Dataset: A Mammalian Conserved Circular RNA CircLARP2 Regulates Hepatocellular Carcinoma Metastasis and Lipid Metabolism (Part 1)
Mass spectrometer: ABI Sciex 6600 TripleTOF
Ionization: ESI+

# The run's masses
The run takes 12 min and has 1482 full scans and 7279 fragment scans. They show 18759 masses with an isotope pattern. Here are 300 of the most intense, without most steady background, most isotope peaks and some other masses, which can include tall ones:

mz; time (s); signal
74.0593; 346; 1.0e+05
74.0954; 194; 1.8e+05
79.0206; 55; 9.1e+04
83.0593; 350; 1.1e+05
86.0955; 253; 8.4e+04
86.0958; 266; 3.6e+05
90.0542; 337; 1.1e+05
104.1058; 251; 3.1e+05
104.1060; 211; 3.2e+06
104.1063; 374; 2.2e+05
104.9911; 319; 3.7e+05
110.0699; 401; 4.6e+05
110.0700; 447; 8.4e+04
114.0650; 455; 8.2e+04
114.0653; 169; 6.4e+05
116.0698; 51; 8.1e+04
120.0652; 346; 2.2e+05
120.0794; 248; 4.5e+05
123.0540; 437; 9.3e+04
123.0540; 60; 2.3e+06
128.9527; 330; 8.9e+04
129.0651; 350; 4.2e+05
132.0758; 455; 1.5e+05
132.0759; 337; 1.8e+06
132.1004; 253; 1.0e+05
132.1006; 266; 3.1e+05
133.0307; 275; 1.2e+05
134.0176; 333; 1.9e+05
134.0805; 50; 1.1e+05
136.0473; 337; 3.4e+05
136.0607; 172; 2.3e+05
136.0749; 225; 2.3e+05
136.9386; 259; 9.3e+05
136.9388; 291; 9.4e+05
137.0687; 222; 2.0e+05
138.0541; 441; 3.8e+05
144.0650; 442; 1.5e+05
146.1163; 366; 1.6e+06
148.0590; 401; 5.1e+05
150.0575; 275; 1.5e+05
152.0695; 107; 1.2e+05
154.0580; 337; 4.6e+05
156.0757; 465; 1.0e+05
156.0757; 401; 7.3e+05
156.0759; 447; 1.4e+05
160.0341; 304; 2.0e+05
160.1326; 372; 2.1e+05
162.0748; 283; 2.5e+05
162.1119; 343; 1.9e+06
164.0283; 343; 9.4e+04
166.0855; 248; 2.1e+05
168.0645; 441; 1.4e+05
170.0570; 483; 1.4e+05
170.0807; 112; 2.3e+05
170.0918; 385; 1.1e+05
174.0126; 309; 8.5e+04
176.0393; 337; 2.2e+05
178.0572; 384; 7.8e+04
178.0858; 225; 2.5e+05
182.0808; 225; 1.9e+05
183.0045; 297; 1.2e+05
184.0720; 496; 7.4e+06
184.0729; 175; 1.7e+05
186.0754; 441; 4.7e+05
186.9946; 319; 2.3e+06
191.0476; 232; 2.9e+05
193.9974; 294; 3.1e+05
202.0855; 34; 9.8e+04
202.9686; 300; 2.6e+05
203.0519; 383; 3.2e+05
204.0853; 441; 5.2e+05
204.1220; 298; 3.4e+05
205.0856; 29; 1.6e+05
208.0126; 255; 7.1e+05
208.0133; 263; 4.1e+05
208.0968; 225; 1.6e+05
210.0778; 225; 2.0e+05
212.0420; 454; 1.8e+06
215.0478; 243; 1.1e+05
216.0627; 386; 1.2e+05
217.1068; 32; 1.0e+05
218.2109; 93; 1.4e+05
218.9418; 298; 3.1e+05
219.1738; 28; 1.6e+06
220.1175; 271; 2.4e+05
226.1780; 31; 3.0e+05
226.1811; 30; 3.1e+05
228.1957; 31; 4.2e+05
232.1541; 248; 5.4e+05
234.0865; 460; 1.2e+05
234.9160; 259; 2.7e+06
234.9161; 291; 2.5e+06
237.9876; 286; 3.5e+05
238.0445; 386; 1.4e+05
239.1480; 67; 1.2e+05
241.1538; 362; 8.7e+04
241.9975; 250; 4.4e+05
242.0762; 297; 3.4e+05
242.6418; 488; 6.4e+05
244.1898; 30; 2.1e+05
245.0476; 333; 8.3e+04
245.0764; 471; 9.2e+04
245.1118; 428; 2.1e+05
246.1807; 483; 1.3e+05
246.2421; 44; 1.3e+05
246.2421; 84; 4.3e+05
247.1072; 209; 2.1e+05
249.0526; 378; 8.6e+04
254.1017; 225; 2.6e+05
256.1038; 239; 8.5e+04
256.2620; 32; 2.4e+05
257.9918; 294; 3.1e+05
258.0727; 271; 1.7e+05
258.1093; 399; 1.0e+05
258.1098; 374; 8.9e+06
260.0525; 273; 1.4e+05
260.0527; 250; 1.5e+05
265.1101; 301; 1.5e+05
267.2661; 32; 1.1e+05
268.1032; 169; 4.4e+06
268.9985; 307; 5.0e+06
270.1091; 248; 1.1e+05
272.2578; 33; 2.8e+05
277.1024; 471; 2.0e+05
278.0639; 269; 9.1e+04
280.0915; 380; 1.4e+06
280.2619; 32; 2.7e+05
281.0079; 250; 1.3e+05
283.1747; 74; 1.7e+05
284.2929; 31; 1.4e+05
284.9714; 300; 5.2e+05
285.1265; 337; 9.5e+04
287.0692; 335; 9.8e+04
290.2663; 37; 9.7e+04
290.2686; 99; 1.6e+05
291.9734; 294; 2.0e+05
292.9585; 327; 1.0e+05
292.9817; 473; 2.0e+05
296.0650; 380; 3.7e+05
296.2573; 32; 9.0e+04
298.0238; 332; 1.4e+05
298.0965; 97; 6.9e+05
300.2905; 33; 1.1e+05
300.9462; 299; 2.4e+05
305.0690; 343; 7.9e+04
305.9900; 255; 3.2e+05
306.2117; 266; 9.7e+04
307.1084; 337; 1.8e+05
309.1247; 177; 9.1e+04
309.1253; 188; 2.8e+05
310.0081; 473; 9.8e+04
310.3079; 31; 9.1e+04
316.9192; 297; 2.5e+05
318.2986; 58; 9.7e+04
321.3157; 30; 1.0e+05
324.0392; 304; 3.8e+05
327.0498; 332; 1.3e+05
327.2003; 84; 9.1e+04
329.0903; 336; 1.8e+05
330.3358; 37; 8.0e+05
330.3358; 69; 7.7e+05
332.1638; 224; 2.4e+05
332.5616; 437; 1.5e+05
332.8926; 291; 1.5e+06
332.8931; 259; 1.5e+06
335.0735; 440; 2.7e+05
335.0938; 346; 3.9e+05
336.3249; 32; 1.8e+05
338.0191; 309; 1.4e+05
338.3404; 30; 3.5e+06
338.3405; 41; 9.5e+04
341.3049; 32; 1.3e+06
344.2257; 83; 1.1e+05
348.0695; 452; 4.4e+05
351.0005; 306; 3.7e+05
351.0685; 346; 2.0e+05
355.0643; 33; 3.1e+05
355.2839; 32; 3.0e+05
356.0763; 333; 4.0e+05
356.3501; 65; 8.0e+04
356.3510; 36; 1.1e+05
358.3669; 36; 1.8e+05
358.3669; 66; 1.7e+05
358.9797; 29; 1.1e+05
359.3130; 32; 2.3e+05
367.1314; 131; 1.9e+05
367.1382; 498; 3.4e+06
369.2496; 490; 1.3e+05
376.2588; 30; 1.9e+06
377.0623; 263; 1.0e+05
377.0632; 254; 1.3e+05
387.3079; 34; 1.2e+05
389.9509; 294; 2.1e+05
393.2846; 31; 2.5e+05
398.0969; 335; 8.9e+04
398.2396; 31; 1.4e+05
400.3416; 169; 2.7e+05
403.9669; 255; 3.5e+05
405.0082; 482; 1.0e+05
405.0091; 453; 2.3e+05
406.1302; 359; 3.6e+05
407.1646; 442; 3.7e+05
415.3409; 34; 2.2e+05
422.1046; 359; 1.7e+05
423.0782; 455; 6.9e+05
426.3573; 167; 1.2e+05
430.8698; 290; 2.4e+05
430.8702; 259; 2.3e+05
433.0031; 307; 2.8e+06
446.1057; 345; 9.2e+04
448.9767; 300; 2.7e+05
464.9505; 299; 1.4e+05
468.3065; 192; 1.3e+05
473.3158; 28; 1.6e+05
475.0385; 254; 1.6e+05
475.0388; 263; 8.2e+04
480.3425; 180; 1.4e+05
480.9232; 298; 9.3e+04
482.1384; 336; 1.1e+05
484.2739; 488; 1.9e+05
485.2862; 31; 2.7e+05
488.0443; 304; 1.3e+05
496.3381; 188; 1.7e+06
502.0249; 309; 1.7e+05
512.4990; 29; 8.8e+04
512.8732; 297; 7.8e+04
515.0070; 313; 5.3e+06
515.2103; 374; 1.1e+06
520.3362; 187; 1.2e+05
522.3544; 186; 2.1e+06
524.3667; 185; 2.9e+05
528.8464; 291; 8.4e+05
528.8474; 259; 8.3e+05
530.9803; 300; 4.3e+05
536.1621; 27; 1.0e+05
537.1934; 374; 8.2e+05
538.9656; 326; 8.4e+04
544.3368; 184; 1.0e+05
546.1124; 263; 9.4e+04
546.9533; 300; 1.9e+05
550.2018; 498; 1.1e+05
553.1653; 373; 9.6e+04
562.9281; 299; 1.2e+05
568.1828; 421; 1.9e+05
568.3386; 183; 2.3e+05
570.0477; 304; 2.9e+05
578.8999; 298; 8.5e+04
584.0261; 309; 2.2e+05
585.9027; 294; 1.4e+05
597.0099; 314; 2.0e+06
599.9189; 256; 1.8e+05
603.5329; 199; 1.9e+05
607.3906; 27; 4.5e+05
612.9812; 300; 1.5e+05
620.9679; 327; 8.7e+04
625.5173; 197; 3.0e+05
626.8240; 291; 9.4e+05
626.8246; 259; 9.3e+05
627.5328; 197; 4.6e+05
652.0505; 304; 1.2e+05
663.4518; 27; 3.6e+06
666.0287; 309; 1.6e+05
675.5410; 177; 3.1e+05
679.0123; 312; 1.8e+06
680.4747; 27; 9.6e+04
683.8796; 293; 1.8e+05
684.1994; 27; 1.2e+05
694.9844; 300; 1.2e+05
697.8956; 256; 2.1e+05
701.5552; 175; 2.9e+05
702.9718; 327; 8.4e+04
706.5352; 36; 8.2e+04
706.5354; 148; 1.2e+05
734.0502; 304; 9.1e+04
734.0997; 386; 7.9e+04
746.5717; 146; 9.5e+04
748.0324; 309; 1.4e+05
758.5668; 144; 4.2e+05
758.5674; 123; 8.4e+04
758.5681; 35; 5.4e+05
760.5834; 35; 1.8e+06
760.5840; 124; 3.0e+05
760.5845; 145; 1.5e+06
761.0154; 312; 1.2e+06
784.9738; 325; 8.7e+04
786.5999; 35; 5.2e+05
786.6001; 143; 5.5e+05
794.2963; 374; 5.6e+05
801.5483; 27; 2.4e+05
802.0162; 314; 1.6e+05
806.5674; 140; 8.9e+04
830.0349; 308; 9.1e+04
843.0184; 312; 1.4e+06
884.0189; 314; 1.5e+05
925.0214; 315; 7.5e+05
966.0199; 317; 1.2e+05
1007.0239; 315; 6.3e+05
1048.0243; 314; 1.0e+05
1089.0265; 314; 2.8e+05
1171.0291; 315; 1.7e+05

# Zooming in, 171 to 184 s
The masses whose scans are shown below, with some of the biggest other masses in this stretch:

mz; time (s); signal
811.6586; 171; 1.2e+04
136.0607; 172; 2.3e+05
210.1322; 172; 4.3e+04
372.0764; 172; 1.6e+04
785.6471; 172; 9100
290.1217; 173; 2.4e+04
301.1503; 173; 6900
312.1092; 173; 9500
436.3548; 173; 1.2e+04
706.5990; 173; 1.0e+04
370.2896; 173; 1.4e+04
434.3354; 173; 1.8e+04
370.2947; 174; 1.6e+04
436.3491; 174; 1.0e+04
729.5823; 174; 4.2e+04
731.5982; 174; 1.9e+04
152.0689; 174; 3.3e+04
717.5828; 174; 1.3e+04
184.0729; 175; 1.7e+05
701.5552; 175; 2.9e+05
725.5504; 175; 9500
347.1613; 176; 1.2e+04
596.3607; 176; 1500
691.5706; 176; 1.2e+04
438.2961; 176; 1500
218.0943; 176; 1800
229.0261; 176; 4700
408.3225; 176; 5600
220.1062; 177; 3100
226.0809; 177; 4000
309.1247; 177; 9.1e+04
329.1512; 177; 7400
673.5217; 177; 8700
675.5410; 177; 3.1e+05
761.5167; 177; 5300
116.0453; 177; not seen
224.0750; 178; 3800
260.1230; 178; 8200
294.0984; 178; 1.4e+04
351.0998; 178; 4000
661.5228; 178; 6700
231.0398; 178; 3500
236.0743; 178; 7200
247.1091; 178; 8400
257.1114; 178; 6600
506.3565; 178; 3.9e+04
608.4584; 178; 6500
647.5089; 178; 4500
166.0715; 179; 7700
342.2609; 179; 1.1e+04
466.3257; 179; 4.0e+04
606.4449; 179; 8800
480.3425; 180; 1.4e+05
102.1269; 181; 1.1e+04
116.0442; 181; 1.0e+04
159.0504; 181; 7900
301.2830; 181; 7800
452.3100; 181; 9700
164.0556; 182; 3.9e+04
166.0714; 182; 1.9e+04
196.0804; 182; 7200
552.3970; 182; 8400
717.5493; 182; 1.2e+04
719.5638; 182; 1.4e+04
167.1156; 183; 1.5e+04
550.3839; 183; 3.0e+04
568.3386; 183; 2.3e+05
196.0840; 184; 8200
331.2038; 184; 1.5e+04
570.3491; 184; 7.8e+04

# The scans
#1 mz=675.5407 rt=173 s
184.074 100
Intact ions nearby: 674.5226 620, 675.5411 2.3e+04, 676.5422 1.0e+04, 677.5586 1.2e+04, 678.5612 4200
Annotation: [M+H]+ of SM 32:1;O2, C37H75N2O6P.

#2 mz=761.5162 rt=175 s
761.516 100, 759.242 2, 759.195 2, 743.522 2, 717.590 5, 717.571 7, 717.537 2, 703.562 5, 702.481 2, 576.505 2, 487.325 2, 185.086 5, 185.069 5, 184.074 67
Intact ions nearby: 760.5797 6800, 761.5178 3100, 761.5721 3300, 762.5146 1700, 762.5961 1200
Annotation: A weak lead: SM 38:8;O3, C43H73N2O7P, [M+H]+. This scan alone may not settle the call. The spectrum may be mixed.
Peaks: 761.516 C43H74N2O7P+ (precursor); 185.069 C4H14N2O4P+

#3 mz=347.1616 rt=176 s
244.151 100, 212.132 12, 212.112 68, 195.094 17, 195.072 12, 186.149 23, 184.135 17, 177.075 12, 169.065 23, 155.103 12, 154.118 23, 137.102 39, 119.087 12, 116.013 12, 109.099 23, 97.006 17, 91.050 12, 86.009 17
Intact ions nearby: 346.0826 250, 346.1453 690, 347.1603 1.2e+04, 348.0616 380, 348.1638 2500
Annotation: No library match. Formula: undetermined.

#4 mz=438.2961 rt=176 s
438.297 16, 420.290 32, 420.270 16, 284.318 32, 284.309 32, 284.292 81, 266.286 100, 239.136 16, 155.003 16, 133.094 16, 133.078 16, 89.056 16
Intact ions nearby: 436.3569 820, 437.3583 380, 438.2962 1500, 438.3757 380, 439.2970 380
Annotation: The ion is C21H45NO6P+.
Peaks: 438.297 C21H45NO6P+ (precursor); 420.290 C21H43NO5P+ loss of H2O; 284.292 C18H38NO+ loss of C3H7O5P; 266.286 C18H36N+ loss of C3H9O6P

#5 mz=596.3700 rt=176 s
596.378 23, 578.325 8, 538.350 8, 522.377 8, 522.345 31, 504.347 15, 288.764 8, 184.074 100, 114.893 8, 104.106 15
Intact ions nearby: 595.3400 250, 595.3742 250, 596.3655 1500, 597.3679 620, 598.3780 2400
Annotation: [M+H]+ of LPC 24:6, C32H54NO7P (rule-based lipid annotation). The chain is known only by its carbons and double bonds.
Peaks: 504.347 C26H51NO6P+ loss of C6H4O; 104.106 C5H14NO+

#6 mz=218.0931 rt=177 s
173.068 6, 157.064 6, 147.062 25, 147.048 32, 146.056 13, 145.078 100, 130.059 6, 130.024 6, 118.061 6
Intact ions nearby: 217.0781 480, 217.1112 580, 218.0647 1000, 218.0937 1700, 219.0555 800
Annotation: The ion is C11H12N3O2+. This scan alone may not settle the call. Some main peaks are unassigned, so the spectrum may be mixed.

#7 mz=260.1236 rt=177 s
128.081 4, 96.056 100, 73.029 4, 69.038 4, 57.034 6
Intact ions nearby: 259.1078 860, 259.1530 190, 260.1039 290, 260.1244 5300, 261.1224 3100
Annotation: Tentative composition C10H18N3O5+.
Peaks: 96.056 C4H6N3+ loss of C6H12O5; 57.034 C3H5O+

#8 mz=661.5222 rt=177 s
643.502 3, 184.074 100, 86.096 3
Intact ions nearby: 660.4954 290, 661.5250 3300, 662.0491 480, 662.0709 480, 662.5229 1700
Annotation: C36H74N2O6P+; most likely C36H73N2O6P as [M+H]+. No structure assigned. Likely class: Sphingolipids.

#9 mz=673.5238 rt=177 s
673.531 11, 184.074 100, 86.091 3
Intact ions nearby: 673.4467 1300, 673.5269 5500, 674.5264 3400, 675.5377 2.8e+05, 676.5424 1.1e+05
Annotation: C37H74N2O6P+; most likely C37H73N2O6P as [M+H]+. No structure assigned.

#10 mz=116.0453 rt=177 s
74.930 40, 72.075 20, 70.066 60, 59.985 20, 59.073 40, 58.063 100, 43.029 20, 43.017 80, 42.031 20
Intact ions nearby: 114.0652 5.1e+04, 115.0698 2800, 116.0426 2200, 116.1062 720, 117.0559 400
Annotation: Tentative composition C3H6N3O2+. May be an in-source fragment. Some main peaks are unassigned, so the spectrum may be mixed.

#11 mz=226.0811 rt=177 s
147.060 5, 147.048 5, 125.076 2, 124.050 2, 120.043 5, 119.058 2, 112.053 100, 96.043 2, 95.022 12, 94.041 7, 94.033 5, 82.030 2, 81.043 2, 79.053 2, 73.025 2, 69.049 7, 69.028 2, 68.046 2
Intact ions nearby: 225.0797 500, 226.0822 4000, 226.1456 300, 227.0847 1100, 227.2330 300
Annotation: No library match. Formula: undetermined.

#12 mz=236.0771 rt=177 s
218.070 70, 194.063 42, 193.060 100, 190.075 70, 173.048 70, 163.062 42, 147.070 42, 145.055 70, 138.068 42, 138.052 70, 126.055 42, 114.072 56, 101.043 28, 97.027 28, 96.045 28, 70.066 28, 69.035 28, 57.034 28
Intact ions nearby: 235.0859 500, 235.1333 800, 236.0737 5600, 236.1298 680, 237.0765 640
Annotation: Tentative composition C9H10N5O3+.

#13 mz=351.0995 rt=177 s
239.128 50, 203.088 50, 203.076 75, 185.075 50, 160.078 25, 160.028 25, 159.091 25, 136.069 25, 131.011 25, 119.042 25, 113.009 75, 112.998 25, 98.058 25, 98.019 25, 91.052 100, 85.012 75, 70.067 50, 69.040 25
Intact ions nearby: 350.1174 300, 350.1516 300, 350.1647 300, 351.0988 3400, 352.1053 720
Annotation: Tentative composition C16H19N2O5S+. This spectrum alone may not be enough to confirm it.

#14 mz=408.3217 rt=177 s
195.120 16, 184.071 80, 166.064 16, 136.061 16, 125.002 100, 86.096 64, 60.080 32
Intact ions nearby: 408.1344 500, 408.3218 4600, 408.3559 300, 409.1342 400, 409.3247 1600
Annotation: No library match. Formula: undetermined. Small ions: 86.096 C5H12N+, 60.080 C3H10N+.

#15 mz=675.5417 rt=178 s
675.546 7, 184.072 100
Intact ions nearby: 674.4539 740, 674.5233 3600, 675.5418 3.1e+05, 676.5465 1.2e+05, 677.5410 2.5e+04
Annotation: The ion is C37H76N2O6P+. This scan alone may not settle the call.
Peaks: 675.546 C37H76N2O6P+ (precursor); 184.072 C5H15NO4P+

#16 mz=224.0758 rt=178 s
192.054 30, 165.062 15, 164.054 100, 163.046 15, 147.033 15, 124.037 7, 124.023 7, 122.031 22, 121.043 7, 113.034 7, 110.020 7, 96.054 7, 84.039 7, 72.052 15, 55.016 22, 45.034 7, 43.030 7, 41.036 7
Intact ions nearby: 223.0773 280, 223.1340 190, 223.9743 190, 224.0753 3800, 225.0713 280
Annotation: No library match. Formula: undetermined. Mass differences fit C2H4O2 to 164.054. Small ions: 55.016 C3H3O+, 45.034 C2H5O+.

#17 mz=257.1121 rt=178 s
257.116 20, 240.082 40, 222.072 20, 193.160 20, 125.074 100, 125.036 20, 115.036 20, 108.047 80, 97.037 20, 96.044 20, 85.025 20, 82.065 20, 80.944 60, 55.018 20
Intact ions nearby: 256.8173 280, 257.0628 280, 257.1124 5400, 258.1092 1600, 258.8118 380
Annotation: Tentative composition C11H17N2O5+. This scan alone may not settle the call. Some main peaks are unassigned, so the spectrum may be mixed.

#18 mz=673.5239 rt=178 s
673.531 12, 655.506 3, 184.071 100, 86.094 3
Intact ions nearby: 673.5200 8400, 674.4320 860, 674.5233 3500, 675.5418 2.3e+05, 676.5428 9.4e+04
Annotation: Tentative composition C37H74N2O6P+. This scan alone may not settle the call.

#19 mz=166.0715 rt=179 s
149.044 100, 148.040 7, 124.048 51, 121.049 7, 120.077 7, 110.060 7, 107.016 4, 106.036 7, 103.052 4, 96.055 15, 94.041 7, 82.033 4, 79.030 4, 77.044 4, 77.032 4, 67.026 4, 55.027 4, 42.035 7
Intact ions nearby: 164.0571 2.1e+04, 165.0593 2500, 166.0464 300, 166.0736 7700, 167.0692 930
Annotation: C6H8N5O+; most likely C6H7N5O as [M+H]+. No structure assigned.

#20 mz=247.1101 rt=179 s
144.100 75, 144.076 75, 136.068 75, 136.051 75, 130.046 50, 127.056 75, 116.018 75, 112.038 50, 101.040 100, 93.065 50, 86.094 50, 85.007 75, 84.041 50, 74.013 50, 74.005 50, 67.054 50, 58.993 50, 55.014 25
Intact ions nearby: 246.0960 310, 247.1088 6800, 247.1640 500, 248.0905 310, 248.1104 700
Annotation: Tentative composition C10H19N2O3S+. This spectrum alone may not be enough to confirm it.

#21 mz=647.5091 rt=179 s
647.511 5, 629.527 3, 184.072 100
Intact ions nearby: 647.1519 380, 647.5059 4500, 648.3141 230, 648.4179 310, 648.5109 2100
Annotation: Level 3: SM 30:1;O2 | C35H71N2O6P | [M+H]+.
Peaks: 647.511 C35H72N2O6P+ (precursor); 184.072 C5H15NO4P+

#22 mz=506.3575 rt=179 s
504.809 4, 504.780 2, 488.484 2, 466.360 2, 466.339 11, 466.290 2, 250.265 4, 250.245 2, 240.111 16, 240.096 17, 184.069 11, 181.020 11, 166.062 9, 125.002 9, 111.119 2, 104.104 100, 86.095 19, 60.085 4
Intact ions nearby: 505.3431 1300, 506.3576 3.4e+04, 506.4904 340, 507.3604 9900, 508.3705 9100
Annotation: The ion is C26H53NO6P+. This scan alone may not settle the call.

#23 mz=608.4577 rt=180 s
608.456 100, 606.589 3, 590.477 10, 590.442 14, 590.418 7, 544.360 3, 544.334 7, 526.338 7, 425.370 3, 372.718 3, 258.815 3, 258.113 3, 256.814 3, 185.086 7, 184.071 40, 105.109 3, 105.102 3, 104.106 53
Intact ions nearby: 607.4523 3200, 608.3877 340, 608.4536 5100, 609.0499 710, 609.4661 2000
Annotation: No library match. Formula: undetermined. Small ions: 105.102 C4H13N2O+, 104.106 C5H14NO+.

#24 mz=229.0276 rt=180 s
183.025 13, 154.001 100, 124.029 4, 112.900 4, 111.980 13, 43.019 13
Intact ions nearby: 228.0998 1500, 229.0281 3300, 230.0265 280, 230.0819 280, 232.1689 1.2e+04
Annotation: C8H9N2O4S+; most likely C8H8N2O4S as [M+H]+. No structure assigned. Likely class: Carboxylic acids and derivatives. This scan alone may not settle the call.

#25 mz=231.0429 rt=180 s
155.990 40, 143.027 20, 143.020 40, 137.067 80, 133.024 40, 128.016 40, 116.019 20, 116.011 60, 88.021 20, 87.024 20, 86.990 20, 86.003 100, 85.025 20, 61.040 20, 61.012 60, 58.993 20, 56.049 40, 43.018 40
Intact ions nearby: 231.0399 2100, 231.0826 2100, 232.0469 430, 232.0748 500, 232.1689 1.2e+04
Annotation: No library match. Formula: undetermined. Small ions: 56.049 C3H6N+, 43.018 C2H3O+.

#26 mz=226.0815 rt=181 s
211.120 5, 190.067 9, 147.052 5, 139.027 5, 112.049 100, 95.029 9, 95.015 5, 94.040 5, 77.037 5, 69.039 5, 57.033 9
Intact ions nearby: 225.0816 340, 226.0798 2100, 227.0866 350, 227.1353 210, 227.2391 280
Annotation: The ion is C9H12N3O4+. This scan alone may not settle the call.

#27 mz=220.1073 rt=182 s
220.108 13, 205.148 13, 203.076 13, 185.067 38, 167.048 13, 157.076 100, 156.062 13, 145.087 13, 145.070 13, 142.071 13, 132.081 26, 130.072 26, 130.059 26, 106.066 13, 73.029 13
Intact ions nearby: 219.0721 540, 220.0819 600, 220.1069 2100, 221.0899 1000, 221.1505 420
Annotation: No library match. Formula: undetermined. Small ions: 132.081 C9H10N+, 73.029 C3H5O2+.

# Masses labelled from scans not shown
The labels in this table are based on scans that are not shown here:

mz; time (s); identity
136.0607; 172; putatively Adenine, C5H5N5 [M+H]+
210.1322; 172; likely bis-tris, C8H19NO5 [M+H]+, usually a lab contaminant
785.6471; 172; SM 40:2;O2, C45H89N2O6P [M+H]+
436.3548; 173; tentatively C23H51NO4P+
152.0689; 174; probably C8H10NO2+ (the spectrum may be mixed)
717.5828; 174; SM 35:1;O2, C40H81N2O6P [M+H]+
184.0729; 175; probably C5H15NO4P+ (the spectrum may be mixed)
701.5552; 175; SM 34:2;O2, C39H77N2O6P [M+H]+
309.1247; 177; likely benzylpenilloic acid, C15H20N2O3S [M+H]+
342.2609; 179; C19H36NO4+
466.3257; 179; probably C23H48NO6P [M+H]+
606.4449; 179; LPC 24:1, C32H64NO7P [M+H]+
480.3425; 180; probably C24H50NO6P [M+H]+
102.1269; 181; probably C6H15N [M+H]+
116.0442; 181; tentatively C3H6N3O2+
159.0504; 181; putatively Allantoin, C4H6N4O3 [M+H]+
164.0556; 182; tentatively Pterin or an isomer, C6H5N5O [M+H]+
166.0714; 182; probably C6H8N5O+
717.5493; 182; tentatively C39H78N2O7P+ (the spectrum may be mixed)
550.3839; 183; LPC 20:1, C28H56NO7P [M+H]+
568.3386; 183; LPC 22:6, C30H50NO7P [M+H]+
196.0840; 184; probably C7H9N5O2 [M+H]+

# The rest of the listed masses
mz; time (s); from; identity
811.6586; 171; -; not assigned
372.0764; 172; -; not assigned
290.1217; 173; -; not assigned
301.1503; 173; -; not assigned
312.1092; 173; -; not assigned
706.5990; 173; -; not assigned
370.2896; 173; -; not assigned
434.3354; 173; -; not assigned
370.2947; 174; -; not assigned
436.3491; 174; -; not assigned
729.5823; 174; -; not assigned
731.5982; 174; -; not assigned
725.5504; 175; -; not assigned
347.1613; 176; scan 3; not assigned
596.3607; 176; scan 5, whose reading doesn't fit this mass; not assigned
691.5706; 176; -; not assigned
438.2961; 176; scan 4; C21H45NO6P+
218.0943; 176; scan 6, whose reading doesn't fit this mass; not assigned
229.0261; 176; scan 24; probably C8H8N2O4S [M+H]+
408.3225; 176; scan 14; not assigned
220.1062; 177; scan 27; not assigned
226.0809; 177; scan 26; probably C9H12N3O4+
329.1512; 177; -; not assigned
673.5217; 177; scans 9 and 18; probably C37H73N2O6P [M+H]+
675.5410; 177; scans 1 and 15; SM 32:1;O2, C37H75N2O6P [M+H]+
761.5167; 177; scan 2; tentatively SM 38:8;O3, C43H73N2O7P [M+H]+ (the spectrum may be mixed)
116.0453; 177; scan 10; tentatively C3H6N3O2+ (the spectrum may be mixed) (not in the survey scan, so doubtful)
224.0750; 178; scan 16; not assigned
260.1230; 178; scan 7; tentatively C10H18N3O5+
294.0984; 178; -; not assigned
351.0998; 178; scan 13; tentatively C16H19N2O5S+
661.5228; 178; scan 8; probably C36H73N2O6P [M+H]+
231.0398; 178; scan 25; not assigned
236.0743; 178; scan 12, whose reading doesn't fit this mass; not assigned
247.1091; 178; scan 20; tentatively C10H19N2O3S+
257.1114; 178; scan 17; tentatively C11H17N2O5+ (the spectrum may be mixed)
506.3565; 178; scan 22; probably C26H53NO6P+
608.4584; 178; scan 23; not assigned
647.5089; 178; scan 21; SM 30:1;O2, C35H71N2O6P [M+H]+
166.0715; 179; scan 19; probably C6H7N5O [M+H]+
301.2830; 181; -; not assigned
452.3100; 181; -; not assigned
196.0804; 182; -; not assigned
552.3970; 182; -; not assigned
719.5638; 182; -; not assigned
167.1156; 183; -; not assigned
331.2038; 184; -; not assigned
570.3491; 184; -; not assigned